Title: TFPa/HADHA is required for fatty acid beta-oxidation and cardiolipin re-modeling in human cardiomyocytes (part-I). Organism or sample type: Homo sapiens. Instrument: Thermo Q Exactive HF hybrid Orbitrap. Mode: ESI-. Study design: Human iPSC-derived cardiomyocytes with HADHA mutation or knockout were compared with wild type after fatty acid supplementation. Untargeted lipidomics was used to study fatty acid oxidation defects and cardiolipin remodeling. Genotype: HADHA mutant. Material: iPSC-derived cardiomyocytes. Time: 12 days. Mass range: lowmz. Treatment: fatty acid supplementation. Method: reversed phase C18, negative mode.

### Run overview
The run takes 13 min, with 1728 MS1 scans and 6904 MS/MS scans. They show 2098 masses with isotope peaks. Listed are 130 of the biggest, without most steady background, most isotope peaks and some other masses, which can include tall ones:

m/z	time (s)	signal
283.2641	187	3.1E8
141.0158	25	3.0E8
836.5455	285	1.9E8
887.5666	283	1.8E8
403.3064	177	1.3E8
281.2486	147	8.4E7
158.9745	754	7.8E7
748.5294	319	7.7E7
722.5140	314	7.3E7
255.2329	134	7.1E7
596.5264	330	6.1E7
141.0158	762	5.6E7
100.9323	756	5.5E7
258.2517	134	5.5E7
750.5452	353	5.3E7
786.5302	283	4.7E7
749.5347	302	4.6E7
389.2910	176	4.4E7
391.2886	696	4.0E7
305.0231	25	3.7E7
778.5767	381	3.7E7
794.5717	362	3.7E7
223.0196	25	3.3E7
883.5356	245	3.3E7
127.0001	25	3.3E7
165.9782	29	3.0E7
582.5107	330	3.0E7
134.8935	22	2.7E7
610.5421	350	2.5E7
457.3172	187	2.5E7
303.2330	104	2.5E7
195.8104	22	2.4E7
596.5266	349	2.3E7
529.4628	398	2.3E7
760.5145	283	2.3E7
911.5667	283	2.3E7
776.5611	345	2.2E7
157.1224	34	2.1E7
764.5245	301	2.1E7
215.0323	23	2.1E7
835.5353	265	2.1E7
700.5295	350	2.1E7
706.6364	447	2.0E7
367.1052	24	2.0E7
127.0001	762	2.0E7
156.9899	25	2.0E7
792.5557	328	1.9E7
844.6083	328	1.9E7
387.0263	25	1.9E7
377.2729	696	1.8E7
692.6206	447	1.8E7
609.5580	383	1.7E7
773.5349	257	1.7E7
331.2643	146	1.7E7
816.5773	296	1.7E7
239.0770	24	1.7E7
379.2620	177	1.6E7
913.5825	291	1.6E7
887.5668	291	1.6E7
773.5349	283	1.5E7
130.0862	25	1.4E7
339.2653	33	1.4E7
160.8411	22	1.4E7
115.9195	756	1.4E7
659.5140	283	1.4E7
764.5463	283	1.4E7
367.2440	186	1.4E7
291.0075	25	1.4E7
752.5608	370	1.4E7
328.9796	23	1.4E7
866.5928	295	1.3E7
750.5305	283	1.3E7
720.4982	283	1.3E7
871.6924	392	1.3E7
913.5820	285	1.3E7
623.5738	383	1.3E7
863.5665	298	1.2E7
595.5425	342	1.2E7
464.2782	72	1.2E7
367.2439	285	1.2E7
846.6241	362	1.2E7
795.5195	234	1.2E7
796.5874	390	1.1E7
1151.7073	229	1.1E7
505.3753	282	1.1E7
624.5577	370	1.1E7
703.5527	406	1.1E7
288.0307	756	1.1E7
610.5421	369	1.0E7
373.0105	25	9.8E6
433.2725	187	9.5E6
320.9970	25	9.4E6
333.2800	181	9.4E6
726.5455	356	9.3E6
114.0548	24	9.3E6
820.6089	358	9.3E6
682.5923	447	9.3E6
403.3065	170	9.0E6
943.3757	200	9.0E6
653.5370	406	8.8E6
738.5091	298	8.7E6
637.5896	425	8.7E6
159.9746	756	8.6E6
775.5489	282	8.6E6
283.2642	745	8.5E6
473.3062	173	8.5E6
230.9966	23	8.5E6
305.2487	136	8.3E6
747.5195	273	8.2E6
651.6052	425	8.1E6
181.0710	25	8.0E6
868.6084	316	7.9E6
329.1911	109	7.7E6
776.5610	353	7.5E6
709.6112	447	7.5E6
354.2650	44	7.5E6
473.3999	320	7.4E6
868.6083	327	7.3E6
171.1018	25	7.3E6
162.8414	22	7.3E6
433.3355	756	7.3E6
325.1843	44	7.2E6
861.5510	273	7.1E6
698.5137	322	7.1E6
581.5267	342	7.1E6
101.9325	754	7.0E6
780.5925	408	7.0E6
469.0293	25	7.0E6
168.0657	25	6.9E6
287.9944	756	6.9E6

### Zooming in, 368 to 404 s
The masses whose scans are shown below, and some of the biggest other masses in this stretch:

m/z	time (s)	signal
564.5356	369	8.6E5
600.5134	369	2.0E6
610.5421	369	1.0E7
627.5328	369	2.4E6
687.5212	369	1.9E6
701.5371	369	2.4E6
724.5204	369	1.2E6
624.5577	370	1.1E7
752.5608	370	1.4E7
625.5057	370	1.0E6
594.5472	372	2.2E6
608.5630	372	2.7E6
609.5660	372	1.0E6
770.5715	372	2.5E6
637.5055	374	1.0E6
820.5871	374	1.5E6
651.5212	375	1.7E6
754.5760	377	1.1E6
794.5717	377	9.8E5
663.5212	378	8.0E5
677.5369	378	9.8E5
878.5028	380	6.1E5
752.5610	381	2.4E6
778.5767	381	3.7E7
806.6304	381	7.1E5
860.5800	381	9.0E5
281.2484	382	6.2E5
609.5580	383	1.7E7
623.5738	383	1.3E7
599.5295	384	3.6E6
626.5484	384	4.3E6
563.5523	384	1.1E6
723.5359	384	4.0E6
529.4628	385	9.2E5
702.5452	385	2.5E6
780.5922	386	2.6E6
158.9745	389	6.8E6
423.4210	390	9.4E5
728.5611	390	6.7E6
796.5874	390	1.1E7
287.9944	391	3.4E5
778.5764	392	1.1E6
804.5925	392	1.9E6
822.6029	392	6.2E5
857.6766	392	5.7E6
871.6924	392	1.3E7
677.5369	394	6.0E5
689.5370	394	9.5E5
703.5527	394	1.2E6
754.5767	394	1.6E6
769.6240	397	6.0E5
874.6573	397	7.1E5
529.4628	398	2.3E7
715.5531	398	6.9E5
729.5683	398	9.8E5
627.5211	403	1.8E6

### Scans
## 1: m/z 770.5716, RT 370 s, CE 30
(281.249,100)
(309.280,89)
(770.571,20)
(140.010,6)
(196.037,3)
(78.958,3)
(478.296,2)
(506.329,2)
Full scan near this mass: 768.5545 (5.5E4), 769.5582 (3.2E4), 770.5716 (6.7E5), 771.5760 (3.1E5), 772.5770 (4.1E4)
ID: Level 3: PE 18:1_20:1 | C43H82NO8P | [M-H]-.
Peaks: 770.571 precursor | 309.280 C20H37O2- | 281.249 C18H33O2-

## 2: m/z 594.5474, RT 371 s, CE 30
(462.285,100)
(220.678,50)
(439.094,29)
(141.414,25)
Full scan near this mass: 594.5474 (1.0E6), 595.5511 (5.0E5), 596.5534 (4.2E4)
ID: Tentative composition C37H72NO4-. This scan alone may not settle the call. Some main peaks are unassigned, so the spectrum may be mixed.

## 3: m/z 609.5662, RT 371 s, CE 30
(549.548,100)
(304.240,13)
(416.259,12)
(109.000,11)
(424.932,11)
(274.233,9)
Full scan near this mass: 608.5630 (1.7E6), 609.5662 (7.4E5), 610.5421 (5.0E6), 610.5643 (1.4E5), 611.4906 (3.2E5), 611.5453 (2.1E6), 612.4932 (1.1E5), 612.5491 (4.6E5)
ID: Composition C38H74NO4-; not identified further. What was isolated is the M+1 isotope of that ion.

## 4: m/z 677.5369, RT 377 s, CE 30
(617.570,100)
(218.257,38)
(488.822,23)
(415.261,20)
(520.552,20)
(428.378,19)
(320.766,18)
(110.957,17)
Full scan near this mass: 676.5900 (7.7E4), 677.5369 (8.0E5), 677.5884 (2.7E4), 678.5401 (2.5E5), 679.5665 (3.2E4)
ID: Likely inorganic or metal-containing ion.

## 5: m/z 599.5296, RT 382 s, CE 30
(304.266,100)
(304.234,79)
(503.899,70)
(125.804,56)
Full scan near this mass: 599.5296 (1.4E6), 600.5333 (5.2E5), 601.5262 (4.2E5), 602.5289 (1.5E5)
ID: Composition C36H72ClN2O2-; not identified further. This ion alone may not settle the call. Some main peaks are unassigned, so the spectrum may be mixed.

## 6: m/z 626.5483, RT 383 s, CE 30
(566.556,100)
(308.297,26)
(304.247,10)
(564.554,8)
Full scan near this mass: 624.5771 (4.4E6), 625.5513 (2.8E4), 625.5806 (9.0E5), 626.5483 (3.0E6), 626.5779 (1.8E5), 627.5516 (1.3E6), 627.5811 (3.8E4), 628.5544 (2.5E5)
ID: Elutes with scan 5, and the two masses fit one molecule, C36H72N2O2, as [M+Cl]- there and [M+NO3]- here. Going by this scan only: Likely inorganic or metal-containing ion. This scan alone may not settle the call.

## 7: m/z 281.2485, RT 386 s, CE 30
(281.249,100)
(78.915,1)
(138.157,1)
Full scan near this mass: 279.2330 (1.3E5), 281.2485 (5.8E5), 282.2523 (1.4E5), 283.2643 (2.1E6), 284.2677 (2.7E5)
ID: Tentative composition C18H33O2-. Possibly formed in the source.

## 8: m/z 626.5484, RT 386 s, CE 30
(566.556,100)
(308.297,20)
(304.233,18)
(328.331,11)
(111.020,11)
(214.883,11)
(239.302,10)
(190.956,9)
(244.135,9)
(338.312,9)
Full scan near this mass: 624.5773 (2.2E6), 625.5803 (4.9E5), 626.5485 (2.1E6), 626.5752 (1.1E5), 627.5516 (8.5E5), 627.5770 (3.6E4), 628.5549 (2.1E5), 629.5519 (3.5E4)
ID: Appears at about the same time as scan 5, and the two masses fit one molecule, C36H72N2O2, as [M+Cl]- there and [M+NO3]- here. Without that clue: Likely inorganic or metal-containing ion. This scan alone may not settle the call.

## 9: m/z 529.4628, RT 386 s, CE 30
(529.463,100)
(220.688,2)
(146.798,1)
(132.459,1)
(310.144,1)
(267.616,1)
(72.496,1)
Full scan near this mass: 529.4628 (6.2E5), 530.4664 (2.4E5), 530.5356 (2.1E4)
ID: Tentative composition C35H61O3-. This scan alone may not settle the call.

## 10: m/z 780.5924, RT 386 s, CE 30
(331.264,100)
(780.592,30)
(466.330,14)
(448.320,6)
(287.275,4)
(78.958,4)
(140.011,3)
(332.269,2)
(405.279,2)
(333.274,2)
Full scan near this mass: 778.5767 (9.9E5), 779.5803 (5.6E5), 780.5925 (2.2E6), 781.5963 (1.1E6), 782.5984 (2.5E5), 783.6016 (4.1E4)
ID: Likely the lipid PE O-40:4 (C45H84NO7P, [M-H]-).
Peaks: 780.592 precursor | 466.330 C23H49NO6P- | 448.320 C23H47NO5P- | 331.264 C22H35O2-

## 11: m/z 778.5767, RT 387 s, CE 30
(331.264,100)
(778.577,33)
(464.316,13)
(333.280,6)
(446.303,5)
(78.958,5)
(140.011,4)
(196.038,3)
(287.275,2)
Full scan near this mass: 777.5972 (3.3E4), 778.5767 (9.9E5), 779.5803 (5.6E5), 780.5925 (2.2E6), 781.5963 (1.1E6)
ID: Tentatively the lipid PE O-40:5 (C45H82NO7P, [M-H]-).
Peaks: 778.577 precursor | 464.316 C23H47NO6P- | 446.303 C23H45NO5P- | 333.280 C22H37O2- | 331.264 C22H35O2-

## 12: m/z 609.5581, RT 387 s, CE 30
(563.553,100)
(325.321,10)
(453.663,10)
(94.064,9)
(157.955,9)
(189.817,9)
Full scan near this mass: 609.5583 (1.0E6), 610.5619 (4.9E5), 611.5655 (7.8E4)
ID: Appears at about the same time as scan 5, and the two masses fit one molecule, C36H72N2O2, as [M+Cl]- there and [M+HCOO]- here. That would make the ion C37H73N2O4-.
Peaks: 563.553 C36H71N2O2-

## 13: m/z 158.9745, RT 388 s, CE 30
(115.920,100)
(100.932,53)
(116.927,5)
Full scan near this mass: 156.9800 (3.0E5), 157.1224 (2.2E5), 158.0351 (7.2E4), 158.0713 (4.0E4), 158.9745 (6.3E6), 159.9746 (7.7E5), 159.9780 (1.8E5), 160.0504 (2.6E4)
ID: Likely inorganic or metal-containing ion.

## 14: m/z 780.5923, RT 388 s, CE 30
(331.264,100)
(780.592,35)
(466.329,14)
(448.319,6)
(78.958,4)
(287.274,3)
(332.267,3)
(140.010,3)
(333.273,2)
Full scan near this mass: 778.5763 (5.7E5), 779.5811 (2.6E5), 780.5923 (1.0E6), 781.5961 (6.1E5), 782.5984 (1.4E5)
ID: Likely the lipid PE O-40:4 (C45H84NO7P, [M-H]-).
Peaks: 780.592 precursor | 466.329 C23H49NO6P- | 448.319 C23H47NO5P- | 331.264 C22H35O2-

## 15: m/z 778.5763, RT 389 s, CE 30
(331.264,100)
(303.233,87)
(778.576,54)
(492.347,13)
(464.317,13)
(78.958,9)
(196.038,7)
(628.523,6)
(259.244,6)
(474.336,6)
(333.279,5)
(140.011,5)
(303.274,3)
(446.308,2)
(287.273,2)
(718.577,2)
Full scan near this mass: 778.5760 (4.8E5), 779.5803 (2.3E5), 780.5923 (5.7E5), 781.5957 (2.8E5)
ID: Likely formula C45H82NO7P ([M-H]-, ion C45H81NO7P-). Likely class: Glycerophospholipids.
Peaks: 778.576 precursor | 492.347 C25H51NO6P- | 474.336 C25H49NO5P- | 333.279 C22H37O2- | 331.264 C22H35O2- | 303.233 C20H31O2- | 196.038 C5H11NO5P- | 140.011 C2H7NO4P-

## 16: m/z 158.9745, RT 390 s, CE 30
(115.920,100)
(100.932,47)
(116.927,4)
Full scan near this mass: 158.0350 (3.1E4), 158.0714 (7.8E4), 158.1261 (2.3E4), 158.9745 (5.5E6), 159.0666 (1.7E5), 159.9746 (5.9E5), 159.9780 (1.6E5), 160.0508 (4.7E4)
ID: Likely inorganic or metal-containing ion.

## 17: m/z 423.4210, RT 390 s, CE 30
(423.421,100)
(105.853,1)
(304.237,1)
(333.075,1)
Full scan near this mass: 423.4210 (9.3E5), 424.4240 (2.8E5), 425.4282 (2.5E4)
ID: Tentative composition C28H55O2-.

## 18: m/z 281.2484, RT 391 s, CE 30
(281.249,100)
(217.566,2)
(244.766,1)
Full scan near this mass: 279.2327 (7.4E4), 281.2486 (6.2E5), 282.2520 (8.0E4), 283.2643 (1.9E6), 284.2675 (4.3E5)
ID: Composition C18H33O2-; not identified further. Possibly formed in the source.

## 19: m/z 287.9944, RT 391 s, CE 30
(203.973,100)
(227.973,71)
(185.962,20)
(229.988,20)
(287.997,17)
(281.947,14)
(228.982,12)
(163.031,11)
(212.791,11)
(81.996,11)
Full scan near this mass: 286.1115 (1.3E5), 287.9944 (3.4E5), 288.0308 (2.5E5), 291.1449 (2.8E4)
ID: Likely inorganic or metal-containing ion.

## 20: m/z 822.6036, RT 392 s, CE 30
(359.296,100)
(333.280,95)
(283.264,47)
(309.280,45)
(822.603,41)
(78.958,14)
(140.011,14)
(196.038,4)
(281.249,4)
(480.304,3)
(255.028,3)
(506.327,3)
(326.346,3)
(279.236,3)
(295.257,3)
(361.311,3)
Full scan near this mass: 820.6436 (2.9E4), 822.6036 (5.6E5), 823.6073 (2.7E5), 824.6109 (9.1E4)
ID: [M-H]- of PE 42:4, C47H86NO8P (rule-based lipid annotation).
Peaks: 822.603 precursor | 359.296 C24H39O2- | 333.280 C22H37O2- | 309.280 C20H37O2- | 283.264 C18H35O2- | 281.249 C18H33O2- | 196.038 C5H11NO5P- | 140.011 C2H7NO4P-

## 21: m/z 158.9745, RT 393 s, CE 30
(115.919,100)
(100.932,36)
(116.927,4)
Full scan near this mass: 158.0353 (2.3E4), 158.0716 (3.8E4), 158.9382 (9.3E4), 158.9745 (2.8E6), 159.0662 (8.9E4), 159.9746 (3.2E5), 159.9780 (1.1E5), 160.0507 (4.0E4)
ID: Likely inorganic or metal-containing ion.

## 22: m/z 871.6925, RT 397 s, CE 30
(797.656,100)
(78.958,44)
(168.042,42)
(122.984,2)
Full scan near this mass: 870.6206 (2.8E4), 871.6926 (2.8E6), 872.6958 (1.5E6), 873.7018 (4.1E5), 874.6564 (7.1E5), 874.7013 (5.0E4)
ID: Likely formula C47H93N2O6P ([M+CH3COO]-, ion C49H96N2O8P-). Likely class: Sphingolipids.
Peaks: 797.656 C46H90N2O6P- | 168.042 C4H11NO4P-

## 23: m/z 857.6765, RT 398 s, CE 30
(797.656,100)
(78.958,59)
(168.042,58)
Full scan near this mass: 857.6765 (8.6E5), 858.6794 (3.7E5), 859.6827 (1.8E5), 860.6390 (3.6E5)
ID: Elutes with scan 22, and together they fit one molecule, C47H93N2O6P, as [M+CH3COO]- there and [M+HCOO]- here. [M+HCOO]- of SM 42:2;O2, C47H93N2O6P.
Peaks: 797.656 C46H90N2O6P- | 168.042 C4H11NO4P-

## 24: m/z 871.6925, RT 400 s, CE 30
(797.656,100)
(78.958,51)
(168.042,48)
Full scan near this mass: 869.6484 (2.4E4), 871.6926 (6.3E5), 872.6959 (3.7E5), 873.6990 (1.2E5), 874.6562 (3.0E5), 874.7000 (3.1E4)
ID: Appears at about the same time as scan 23, and together they fit one molecule, C47H93N2O6P, as [M+HCOO]- there and [M+CH3COO]- here. The ion is then C49H96N2O8P-.
Peaks: 797.656 C46H90N2O6P- | 168.042 C4H11NO4P-

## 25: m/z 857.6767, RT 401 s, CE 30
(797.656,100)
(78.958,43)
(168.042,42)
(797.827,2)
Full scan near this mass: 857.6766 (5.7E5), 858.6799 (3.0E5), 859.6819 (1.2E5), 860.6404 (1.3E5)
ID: Appears at about the same time as scan 22, and together they fit one molecule, C47H93N2O6P, as [M+CH3COO]- there and [M+HCOO]- here. Lipid: SM 42:2;O2 (C47H93N2O6P, [M+HCOO]-).
Peaks: 797.656 C46H90N2O6P- | 168.042 C4H11NO4P-

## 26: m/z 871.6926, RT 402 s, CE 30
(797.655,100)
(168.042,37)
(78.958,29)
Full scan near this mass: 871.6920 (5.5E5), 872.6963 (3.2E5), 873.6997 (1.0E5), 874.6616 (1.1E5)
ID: Comes out with scan 23, and together they fit one molecule, C47H93N2O6P, as [M+HCOO]- there and [M+CH3COO]- here. That would make the ion C49H96N2O8P-.
Peaks: 797.655 C46H90N2O6P- | 168.042 C4H11NO4P-

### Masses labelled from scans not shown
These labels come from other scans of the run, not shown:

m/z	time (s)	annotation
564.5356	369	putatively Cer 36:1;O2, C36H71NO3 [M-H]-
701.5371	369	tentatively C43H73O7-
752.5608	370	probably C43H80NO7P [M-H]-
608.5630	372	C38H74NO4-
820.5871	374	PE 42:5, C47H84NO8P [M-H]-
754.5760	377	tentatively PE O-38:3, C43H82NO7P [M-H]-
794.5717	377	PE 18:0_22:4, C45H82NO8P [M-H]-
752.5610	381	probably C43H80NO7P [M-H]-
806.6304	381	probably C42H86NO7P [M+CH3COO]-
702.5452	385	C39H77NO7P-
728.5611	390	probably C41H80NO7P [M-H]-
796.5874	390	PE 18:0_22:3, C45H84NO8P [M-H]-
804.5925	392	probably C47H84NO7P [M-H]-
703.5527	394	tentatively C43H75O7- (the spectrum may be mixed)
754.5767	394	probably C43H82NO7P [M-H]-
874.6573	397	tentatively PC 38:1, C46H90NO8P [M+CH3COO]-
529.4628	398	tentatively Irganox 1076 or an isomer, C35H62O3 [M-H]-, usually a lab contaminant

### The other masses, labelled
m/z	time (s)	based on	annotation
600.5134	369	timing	probably [M+Cl]- of the molecule that gives 564.5356 (putatively Cer 36:1;O2)
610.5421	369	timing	probably [M+HCOO]- of the molecule that gives 564.5356 (putatively Cer 36:1;O2)
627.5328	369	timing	probably [M+NO3]- of the molecule that gives 564.5356 (putatively Cer 36:1;O2)
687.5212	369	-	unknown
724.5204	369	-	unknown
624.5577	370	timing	probably [M+CH3COO]- of the molecule that gives 564.5356 (putatively Cer 36:1;O2)
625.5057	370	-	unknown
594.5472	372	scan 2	tentatively C37H72NO4- (the spectrum may be mixed)
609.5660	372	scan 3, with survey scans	probably an isotope peak of 608.5630
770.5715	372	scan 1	PE 18:1_20:1, C43H82NO8P [M-H]-
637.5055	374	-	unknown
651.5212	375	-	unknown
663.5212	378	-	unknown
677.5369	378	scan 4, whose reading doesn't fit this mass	unknown
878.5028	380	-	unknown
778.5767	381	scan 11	tentatively PE O-40:5, C45H82NO7P [M-H]-
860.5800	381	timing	probably [M-H+CH3COONa]- of the molecule that gives 778.5767 (tentatively PE O-40:5)
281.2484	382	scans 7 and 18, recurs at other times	tentatively C18H33O2- (perhaps background, or a peak's tail)
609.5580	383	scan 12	tentatively C37H73N2O4-, which with 563.5523, 623.5738, 599.5295 and 626.5484 fits [M+HCOO]- of C36H72N2O2
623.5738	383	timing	probably [M+CH3COO]- of the molecule that gives 609.5580 (tentatively C36H72N2O2)
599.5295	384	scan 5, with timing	probably [M+Cl]- of the molecule that gives 609.5580 (tentatively C36H72N2O2)
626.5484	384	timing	probably [M+NO3]- of the molecule that gives 609.5580 (tentatively C36H72N2O2)
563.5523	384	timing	probably [M-H]- of the molecule that gives 609.5580 (tentatively C36H72N2O2)
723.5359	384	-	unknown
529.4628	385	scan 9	tentatively C35H61O3-
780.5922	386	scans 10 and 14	likely PE O-40:4, C45H84NO7P [M-H]-
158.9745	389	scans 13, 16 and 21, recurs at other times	probably an inorganic or metal-containing ion (perhaps background, or a peak's tail)
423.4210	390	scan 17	tentatively C28H55O2-
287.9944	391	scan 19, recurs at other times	probably an inorganic or metal-containing ion (perhaps background, or a peak's tail)
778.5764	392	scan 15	probably C45H82NO7P [M-H]-
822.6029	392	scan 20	PE 42:4, C47H86NO8P [M-H]-
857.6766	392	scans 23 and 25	SM 42:2;O2, C47H93N2O6P [M+HCOO]-
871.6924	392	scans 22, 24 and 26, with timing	probably [M+CH3COO]- of the molecule that gives 857.6766 (SM 42:2;O2)
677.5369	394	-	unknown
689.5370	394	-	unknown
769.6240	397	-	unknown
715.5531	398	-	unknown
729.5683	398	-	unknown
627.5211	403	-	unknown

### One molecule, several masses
- At 369 s, 5 masses probably come from one molecule, putatively Cer 36:1;O2 (C36H71NO3): 564.5356 [M-H]-, 610.5421 [M+HCOO]-, 624.5577 [M+CH3COO]-, 600.5134 [M+Cl]- and 627.5328 [M+NO3]-.
- At 381 s, 2 masses probably come from one molecule, tentatively PE O-40:5 (C45H82NO7P): 778.5767 [M-H]- and 860.5800 [M-H+CH3COONa]-.
- At 383 s, 5 masses probably come from one molecule, C36H72N2O2: 609.5580 [M+HCOO]-, 563.5523 [M-H]-, 623.5738 [M+CH3COO]-, 599.5295 [M+Cl]- and 626.5484 [M+NO3]-.
- At 392 s, 2 masses probably come from one molecule, SM 42:2;O2 (C47H93N2O6P): 857.6766 [M+HCOO]- and 871.6924 [M+CH3COO]-.